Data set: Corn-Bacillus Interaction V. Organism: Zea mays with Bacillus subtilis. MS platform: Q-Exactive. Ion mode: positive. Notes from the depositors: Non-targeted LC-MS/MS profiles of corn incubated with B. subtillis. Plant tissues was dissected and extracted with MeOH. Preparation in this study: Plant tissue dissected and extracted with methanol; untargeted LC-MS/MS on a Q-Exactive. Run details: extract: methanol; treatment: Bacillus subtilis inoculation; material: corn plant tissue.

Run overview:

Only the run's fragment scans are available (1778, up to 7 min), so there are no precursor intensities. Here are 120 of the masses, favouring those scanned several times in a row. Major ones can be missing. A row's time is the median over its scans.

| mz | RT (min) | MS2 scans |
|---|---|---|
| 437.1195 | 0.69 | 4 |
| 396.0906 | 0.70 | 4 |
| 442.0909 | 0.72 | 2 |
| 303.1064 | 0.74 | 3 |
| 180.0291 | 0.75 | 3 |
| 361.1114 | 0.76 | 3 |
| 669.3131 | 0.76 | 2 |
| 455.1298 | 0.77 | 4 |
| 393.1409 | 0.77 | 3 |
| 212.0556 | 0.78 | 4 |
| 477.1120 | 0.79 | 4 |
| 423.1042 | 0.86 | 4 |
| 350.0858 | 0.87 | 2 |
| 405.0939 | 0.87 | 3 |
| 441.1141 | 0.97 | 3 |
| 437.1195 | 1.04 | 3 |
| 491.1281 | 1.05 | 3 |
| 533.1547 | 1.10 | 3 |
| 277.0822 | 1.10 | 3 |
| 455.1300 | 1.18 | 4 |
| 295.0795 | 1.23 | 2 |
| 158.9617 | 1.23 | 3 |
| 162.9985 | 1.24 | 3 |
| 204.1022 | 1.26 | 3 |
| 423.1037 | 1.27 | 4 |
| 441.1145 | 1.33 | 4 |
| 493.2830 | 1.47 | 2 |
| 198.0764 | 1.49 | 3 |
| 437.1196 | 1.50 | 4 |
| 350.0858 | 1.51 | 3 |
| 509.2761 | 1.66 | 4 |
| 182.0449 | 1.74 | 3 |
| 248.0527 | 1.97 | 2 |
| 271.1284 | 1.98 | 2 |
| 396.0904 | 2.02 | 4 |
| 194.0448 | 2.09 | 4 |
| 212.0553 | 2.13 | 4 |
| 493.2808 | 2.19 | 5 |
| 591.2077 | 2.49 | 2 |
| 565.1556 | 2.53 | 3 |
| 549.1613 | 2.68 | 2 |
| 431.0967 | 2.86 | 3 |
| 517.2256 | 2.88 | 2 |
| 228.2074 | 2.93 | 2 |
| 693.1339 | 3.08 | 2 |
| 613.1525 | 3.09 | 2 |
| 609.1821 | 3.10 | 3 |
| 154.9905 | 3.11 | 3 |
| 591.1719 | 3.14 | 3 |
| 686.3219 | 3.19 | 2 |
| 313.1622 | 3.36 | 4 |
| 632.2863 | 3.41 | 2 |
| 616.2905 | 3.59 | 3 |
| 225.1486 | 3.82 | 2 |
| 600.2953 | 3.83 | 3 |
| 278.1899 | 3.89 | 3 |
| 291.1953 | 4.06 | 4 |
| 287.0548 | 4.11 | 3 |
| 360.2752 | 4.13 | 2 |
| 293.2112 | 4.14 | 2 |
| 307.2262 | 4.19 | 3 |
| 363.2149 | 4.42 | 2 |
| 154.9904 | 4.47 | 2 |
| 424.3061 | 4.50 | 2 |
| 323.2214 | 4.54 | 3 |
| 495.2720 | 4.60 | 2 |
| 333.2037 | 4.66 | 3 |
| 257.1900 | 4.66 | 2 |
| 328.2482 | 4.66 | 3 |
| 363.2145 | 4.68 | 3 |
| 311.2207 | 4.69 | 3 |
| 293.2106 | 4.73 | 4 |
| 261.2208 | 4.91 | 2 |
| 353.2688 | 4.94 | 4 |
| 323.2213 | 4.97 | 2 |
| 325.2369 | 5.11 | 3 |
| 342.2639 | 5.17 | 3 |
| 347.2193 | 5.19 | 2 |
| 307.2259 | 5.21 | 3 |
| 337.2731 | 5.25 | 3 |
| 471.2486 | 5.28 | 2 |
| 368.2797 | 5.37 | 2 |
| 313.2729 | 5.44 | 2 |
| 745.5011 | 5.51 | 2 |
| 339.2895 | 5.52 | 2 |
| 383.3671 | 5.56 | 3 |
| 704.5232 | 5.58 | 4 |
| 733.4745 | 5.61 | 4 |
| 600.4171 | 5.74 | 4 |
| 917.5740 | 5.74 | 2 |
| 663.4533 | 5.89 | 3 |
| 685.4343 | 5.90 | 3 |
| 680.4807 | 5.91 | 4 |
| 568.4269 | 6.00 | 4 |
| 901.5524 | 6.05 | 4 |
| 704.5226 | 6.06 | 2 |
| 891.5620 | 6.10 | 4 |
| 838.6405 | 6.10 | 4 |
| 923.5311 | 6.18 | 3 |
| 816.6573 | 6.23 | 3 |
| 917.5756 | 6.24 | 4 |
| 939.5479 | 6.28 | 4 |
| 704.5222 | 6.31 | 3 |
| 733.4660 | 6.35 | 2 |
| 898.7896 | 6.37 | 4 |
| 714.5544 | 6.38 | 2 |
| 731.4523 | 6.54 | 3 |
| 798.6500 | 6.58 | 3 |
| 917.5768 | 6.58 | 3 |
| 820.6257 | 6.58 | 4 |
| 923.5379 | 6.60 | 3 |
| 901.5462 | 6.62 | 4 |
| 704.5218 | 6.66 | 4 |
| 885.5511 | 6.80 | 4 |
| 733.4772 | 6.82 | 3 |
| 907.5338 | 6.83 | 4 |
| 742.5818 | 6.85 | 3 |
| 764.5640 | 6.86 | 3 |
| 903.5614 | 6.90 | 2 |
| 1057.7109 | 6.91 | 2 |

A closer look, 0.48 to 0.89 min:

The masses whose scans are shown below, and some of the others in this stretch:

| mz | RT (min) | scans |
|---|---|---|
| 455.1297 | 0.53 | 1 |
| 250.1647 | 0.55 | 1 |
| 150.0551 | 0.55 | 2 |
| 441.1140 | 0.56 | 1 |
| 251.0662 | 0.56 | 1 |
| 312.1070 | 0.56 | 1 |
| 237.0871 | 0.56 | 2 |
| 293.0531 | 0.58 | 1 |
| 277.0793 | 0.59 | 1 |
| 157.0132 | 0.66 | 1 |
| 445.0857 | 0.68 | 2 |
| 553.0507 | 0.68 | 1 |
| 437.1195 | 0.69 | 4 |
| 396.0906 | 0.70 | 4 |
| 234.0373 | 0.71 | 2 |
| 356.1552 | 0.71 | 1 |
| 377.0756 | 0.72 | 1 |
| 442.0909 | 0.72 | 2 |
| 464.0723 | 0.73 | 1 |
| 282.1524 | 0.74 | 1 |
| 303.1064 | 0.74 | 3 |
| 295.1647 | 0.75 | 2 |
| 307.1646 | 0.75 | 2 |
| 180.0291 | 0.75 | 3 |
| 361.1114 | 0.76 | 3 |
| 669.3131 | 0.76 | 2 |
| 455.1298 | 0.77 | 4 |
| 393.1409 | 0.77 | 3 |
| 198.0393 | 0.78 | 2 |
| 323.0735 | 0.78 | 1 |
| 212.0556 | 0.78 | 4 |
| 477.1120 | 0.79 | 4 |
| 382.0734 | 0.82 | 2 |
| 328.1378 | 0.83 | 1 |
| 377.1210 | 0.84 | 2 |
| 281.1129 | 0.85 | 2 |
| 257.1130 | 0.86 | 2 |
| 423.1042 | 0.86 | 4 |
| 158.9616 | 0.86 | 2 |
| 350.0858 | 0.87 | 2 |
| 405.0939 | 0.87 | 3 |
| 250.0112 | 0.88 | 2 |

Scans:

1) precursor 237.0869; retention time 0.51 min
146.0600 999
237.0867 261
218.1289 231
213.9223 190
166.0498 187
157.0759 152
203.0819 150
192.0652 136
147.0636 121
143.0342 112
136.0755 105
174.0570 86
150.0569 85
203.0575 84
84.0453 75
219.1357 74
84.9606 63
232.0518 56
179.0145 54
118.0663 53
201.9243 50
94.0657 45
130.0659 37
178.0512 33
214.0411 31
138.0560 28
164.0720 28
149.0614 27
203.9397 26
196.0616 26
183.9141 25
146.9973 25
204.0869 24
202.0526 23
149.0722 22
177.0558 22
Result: Composition C11H13N2O4+; not identified further.
Possible structures for C11H12N2O4 [M+H]+ (probability):
- Formylkynurenine, NC(CC(=O)c1ccccc1NC=O)C(=O)O 22%
- not listed 78%
Peak assignments:
- 84.0453 C4H6NO+ (C7H7NO3 lost)
- 94.0657 C6H8N+ (C5H5NO4 lost)
- 136.0755 C8H10NO+ (C3H3NO3 lost)
- 143.0342 C6H7O4+ (C5H6N2 lost)
- 146.0600 C9H8NO+ (C2H5NO3 lost)
- 157.0759 C10H9N2+ (CH4O4 lost)
- 166.0498 C8H8NO3+ (C3H5NO lost)
- 192.0652 C10H10NO3+ (CH3NO lost)
- 237.0867 C11H13N2O4+ (precursor)

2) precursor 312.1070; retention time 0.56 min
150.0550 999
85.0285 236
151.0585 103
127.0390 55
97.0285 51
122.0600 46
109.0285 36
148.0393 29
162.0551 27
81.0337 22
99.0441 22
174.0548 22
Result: Ion formula probably C14H18NO7+. This ion alone may not settle the call.
Peak assignments:
- 85.0285 C4H5O2+
- 97.0285 C5H5O2+
- 122.0600 C7H8NO+ (C7H10O6 lost)
- 127.0390 C6H7O3+ (C8H11NO4 lost)
- 150.0550 C8H8NO2+ (C6H10O5 lost)

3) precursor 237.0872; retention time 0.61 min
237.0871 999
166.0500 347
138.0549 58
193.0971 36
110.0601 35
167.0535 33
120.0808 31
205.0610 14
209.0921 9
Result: C11H13N2O4+; most likely C11H12N2O4 as [M+H]+. No structure assigned.
Peak assignments:
- 110.0601 C6H8NO+ (C5H5NO3 lost)
- 120.0808 C8H10N+ (C3H3NO4 lost)
- 138.0549 C7H8NO2+ (C4H5NO2 lost)
- 166.0500 C8H8NO3+ (C3H5NO lost)
- 193.0971 C10H13N2O2+ (CO2 lost)
- 205.0610 C10H9N2O3+ (CH4O lost)
- 237.0871 C11H13N2O4+ (precursor)

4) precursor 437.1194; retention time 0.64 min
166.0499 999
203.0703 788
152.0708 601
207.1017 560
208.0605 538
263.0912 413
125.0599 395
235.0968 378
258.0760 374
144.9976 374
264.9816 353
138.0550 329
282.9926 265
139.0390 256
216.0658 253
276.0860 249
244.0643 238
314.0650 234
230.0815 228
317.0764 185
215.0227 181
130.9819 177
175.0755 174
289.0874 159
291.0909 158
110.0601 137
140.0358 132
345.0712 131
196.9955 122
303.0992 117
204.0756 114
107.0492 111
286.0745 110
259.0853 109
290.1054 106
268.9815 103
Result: Tentative formulas, best first: C19H21N2O10+ 0.38.

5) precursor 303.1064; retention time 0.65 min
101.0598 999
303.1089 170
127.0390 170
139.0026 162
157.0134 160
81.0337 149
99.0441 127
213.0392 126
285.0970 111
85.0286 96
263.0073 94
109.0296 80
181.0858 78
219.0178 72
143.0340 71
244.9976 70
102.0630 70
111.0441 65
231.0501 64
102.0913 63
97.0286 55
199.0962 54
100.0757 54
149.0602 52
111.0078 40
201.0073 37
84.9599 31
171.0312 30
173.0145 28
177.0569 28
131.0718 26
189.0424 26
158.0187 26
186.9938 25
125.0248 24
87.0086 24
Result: Composition C13H19O8+; not identified further. This ion alone may not settle the call.
Peak assignments:
- 81.0337 C5H5O+
- 85.0286 C4H5O2+
- 97.0286 C5H5O2+
- 99.0441 C5H7O2+
- 101.0598 C5H9O2+
- 111.0078 C5H3O3+ (C8H16O5 lost)
- 111.0441 C6H7O2+ (C7H12O6 lost)
- 127.0390 C6H7O3+ (C7H12O5 lost)
- 143.0340 C6H7O4+ (C7H12O4 lost)
- 149.0602 C9H9O2+ (C4H10O6 lost)
- 157.0134 C6H5O5+ (C7H14O3 lost)
- 181.0858 C10H13O3+ (C3H6O5 lost)
- 199.0962 C10H15O4+ (C3H4O4 lost)
- 213.0392 C9H9O6+ (C4H10O2 lost)
- 231.0501 C9H11O7+ (C4H8O lost)
- 285.0970 C13H17O7+ (H2O lost)
- 303.1089 C13H19O8+ (precursor)

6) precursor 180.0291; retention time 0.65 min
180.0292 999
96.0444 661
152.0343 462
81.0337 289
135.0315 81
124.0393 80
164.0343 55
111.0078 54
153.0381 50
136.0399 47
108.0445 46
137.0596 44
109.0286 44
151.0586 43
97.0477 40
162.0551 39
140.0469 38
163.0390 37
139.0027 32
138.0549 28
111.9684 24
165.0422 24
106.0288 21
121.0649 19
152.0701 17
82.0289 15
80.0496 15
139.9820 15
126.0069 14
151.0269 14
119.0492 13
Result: Composition C8H6NO4+; not identified further. Possibly formed in the source.
Peak assignments:
- 81.0337 C5H5O+ (C3HNO3 lost)
- 96.0444 C5H6NO+ (C3O3 lost)
- 108.0445 C6H6NO+ (C2O3 lost)
- 109.0286 C6H5O2+ (C2HNO2 lost)
- 111.0078 C5H3O3+ (C3H3NO lost)
- 124.0393 C6H6NO2+ (C2O2 lost)
- 135.0315 C7H5NO2+•
- 136.0399 C7H6NO2+ (CO2 lost)
- 152.0343 C7H6NO3+ (CO lost)
- 180.0292 C8H6NO4+ (precursor)

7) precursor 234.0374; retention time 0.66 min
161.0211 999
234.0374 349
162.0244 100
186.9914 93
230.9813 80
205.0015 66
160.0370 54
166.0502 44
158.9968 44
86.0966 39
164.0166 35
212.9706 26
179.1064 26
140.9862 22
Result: [M+Na]+ of C9H9NO5; best candidate, uncertain: DIMBOA, COc1ccc2c(c1)OC(O)C(=O)N2O. This ion alone may not settle the call.
Peak assignments:
- 160.0370 C7H7NNaO2+ (C2H2O3 lost)
- 161.0211 C7H6NaO3+ (C2H3NO2 lost)
- 166.0502 C8H8NO3+ (CHNaO2 lost)
- 234.0374 C9H9NNaO5+ (precursor)

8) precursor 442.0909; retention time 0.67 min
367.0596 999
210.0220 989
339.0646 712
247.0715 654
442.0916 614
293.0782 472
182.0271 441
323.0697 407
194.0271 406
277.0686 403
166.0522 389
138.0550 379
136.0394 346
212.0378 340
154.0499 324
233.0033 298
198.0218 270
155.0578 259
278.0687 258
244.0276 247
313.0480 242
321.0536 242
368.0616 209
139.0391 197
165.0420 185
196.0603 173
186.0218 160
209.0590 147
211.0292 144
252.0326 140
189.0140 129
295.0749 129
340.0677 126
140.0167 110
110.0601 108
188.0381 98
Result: Precursor loses C2H5NO2 to 367.0596, C5H7NO3 to 313.0480. Tentative formulas, best first: C17H20N3O9S+ 0.39.

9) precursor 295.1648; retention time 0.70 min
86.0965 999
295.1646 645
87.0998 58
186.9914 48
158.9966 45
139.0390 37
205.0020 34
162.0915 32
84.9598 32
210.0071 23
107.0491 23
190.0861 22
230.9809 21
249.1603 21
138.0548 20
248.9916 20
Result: Ion formula probably C15H23N2O4+. This scan alone may not settle the call.
Peak assignments:
- 86.0965 C5H12N+
- 295.1646 C15H23N2O4+ (precursor)

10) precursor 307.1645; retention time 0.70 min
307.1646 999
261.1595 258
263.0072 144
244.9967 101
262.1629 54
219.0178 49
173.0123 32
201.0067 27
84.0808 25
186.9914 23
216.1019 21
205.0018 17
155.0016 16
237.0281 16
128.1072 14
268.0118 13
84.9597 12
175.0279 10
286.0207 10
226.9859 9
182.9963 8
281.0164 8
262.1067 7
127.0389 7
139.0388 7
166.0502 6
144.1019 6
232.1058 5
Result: Reads as calcium adduct ion (CaC10H27N4O4+).

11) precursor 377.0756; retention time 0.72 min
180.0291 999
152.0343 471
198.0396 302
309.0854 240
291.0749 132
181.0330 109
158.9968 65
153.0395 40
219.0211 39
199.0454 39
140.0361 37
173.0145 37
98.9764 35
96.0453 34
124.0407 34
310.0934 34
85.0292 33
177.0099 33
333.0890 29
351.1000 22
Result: Precursor loses C3H2O3 to 291.0749. Tentative formulas, best first: C12H17N4O8S+ 0.26.

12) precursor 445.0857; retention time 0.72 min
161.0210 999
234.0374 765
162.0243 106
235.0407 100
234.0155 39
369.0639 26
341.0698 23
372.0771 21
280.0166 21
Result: Elutes with scan 7, and the two masses fit one molecule, C9H9NO5, as [M+Na]+ there and [2M+Na]+ here. The ion is then C18H18N2NaO10+.
Peak assignments:
- 161.0210 C7H6NaO3+
- 234.0374 C9H9NNaO5+

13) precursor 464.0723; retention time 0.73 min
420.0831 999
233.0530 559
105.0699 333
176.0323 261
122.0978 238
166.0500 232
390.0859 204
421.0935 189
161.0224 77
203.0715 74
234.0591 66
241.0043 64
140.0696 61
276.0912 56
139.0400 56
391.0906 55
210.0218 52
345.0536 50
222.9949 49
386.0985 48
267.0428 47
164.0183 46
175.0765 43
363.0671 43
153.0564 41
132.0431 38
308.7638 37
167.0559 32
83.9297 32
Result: Precursor loses CO2 to 420.0831. Small ions: 139.0400 C7H7O3+, 105.0699 C8H9+.

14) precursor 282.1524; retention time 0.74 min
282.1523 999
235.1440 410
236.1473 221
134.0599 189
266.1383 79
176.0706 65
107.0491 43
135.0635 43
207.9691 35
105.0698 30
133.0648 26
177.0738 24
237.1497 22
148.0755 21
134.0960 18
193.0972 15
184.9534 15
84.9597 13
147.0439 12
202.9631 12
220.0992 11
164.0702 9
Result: Ion formula probably C14H21N2O4+. What was isolated is the M+1 isotope of that ion.

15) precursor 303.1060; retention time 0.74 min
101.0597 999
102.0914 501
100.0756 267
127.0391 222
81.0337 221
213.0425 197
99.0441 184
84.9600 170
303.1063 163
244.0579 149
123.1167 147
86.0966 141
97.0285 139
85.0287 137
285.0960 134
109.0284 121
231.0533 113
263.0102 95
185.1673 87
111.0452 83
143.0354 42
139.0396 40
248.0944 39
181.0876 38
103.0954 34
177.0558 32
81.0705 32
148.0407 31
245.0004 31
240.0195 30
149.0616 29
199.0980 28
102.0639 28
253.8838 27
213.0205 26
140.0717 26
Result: Precursor loses H2O to 285.0960. Small ions: 123.1167 C9H15+, 86.0966 C5H12N+, 85.0287 C4H5O2+, 81.0337 C5H5O+.

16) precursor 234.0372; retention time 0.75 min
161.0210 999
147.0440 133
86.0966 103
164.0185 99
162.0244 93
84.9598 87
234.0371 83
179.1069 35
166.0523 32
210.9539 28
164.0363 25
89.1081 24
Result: [M+Na]+ of C9H9NO5; best candidate, uncertain: DIMBOA, COc1ccc2c(c1)OC(O)C(=O)N2O. This ion alone may not settle the call.
Peak assignments:
- 147.0440 C9H7O2+ (H2NNaO3 lost)
- 161.0210 C7H6NaO3+ (C2H3NO2 lost)
- 234.0371 C9H9NNaO5+ (precursor)

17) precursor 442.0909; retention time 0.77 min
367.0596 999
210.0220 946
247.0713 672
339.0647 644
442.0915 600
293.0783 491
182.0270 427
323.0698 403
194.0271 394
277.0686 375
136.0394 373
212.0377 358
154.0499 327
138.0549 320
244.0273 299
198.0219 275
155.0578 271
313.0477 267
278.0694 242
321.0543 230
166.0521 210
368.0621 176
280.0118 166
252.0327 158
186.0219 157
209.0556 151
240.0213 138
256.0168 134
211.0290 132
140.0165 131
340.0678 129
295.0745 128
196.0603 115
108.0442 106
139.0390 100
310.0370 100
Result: Precursor loses C2H5NO2 to 367.0596, C5H7NO3 to 313.0477. Tentative formulas, best first: C17H20N3O9S+ 0.39.

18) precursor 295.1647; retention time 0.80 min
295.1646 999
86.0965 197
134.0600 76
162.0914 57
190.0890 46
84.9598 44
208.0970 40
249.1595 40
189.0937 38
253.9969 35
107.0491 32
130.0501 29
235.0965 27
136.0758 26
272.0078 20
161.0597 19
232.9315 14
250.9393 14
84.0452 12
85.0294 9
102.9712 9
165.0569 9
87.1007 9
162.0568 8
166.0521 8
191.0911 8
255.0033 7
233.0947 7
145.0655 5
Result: C15H23N2O4+; most likely C15H22N2O4 as [M+H]+. No structure assigned.
Peak assignments:
- 84.0452 C4H6NO+
- 85.0294 C4H5O2+
- 86.0965 C5H12N+
- 107.0491 C7H7O+ (C8H16N2O3 lost)
- 130.0501 C5H8NO3+ (C10H15NO lost)
- 134.0600 C8H8NO+ (C7H15NO3 lost)
- 136.0758 C8H10NO+ (C7H13NO3 lost)
- 161.0597 C10H9O2+ (C5H14N2O2 lost)
- 162.0914 C10H12NO+ (C5H11NO3 lost)
- 208.0970 C11H14NO3+ (C4H9NO lost)
- 235.0965 C13H15O4+ (C2H8N2 lost)
- 249.1595 C14H21N2O2+ (CH2O2 lost)
- 295.1646 C15H23N2O4+ (precursor)

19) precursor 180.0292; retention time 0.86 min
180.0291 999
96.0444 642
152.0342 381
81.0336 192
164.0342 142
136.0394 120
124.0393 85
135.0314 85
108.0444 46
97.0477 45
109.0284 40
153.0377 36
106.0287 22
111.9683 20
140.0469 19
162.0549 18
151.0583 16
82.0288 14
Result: Composition C8H6NO4+; not identified further.
Possible structures for C8H5NO4 [M+H]+ (probability):
- 7-hydroxy-4H-1,4-benzoxazine-2,3-dione, O=c1[nH]c2ccc(O)cc2oc1=O 28%
- not listed 72%
Peak assignments:
- 81.0336 C5H5O+ (C3HNO3 lost)
- 96.0444 C5H6NO+ (C3O3 lost)
- 108.0444 C6H6NO+ (C2O3 lost)
- 109.0284 C6H5O2+ (C2HNO2 lost)
- 124.0393 C6H6NO2+ (C2O2 lost)
- 135.0314 C7H5NO2+•
- 136.0394 C7H6NO2+ (CO2 lost)
- 152.0342 C7H6NO3+ (CO lost)
- 180.0291 C8H6NO4+ (precursor)

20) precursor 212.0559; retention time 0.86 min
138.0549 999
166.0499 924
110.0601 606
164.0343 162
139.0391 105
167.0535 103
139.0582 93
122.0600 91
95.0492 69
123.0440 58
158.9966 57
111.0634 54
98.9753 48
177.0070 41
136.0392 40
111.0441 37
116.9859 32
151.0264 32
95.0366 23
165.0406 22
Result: This mass peaks at the same time as that of scan 7, and together they fit one molecule, C9H9NO5, as [M+Na]+ there and [M+H]+ here. Likely DIMBOA, COc1ccc2c(c1)OC(O)C(=O)N2O (C9H9NO5, [M+H]+).
Possible structures for C9H9NO5 [M+H]+ (probability):
- DIMBOA, COc1ccc2c(c1)OC(O)C(=O)N2O 78%
- not listed 22%
Peak assignments:
- 95.0492 C6H7O+ (C3H3NO4 lost)
- 110.0601 C6H8NO+ (C3H2O4 lost)
- 122.0600 C7H8NO+ (C2H2O4 lost)
- 123.0440 C7H7O2+ (C2H3NO3 lost)
- 138.0549 C7H8NO2+ (C2H2O3 lost)
- 139.0391 C7H7O3+ (C2H3NO2 lost)
- 164.0343 C8H6NO3+ (CH4O2 lost)
- 166.0499 C8H8NO3+ (CH2O2 lost)

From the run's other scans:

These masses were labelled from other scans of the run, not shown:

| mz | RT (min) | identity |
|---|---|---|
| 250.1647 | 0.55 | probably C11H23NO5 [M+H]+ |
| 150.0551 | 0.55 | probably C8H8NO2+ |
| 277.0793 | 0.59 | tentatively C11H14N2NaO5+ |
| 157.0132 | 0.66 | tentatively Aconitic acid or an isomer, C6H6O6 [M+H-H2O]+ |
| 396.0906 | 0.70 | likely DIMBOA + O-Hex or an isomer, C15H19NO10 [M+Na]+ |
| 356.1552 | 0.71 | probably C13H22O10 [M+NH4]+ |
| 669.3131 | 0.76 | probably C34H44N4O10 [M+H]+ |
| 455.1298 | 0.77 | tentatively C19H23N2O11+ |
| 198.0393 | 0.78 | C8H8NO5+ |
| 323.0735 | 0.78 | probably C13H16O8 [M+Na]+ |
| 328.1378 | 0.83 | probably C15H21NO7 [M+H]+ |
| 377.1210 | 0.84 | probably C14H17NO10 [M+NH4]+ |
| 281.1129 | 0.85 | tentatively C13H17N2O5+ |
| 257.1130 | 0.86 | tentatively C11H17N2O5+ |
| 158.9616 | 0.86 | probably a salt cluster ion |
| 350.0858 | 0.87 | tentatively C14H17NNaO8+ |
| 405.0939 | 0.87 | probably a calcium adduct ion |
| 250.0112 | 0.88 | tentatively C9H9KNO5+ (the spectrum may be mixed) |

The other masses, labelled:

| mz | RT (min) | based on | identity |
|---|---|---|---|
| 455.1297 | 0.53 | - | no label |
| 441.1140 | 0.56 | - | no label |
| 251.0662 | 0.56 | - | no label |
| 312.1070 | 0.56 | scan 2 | tentatively C14H18NO7+ |
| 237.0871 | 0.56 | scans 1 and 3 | probably C11H12N2O4 [M+H]+ |
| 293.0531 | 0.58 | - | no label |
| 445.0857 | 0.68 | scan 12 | tentatively C18H18N2NaO10+ |
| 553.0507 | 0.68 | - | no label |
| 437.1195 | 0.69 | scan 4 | no label |
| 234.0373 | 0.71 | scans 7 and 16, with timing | probably [M+Na]+ of the molecule that gives 212.0556 (likely DIMBOA) |
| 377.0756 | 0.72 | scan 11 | no label |
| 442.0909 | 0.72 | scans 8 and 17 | no label |
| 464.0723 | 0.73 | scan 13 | no label |
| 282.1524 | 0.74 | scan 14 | perhaps an isotope peak of C14H21N2O4+ |
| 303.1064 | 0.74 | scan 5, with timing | probably [M+H-2H2O]+ of the molecule that gives 356.1552 (C13H22O10) |
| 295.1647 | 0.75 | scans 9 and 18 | probably C15H22N2O4 [M+H]+ |
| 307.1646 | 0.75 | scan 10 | probably a calcium adduct ion |
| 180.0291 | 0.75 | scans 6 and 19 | C8H6NO4+ |
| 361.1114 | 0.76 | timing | probably [M+Na]+ of the molecule that gives 356.1552 (C13H22O10) |
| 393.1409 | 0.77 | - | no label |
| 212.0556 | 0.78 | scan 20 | likely DIMBOA, C9H9NO5 [M+H]+ |
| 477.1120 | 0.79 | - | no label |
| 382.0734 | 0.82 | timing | probably [M+Na]+ of the molecule that gives 377.1210 (C14H17NO10) |
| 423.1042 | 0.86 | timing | probably [2M+H]+ of the molecule that gives 212.0556 (likely DIMBOA) |

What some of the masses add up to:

- At 0.71 min, 3 masses probably come from one molecule, C13H22O10: 356.1552 [M+NH4]+, 361.1114 [M+Na]+ and 303.1064 [M+H-2H2O]+.
- At 0.78 min, 3 masses probably come from one molecule, likely DIMBOA (C9H9NO5): 212.0556 [M+H]+, 234.0373 [M+Na]+ and 423.1042 [2M+H]+.
- At 0.84 min, 2 masses probably come from one molecule, C14H17NO10: 377.1210 [M+NH4]+ and 382.0734 [M+Na]+.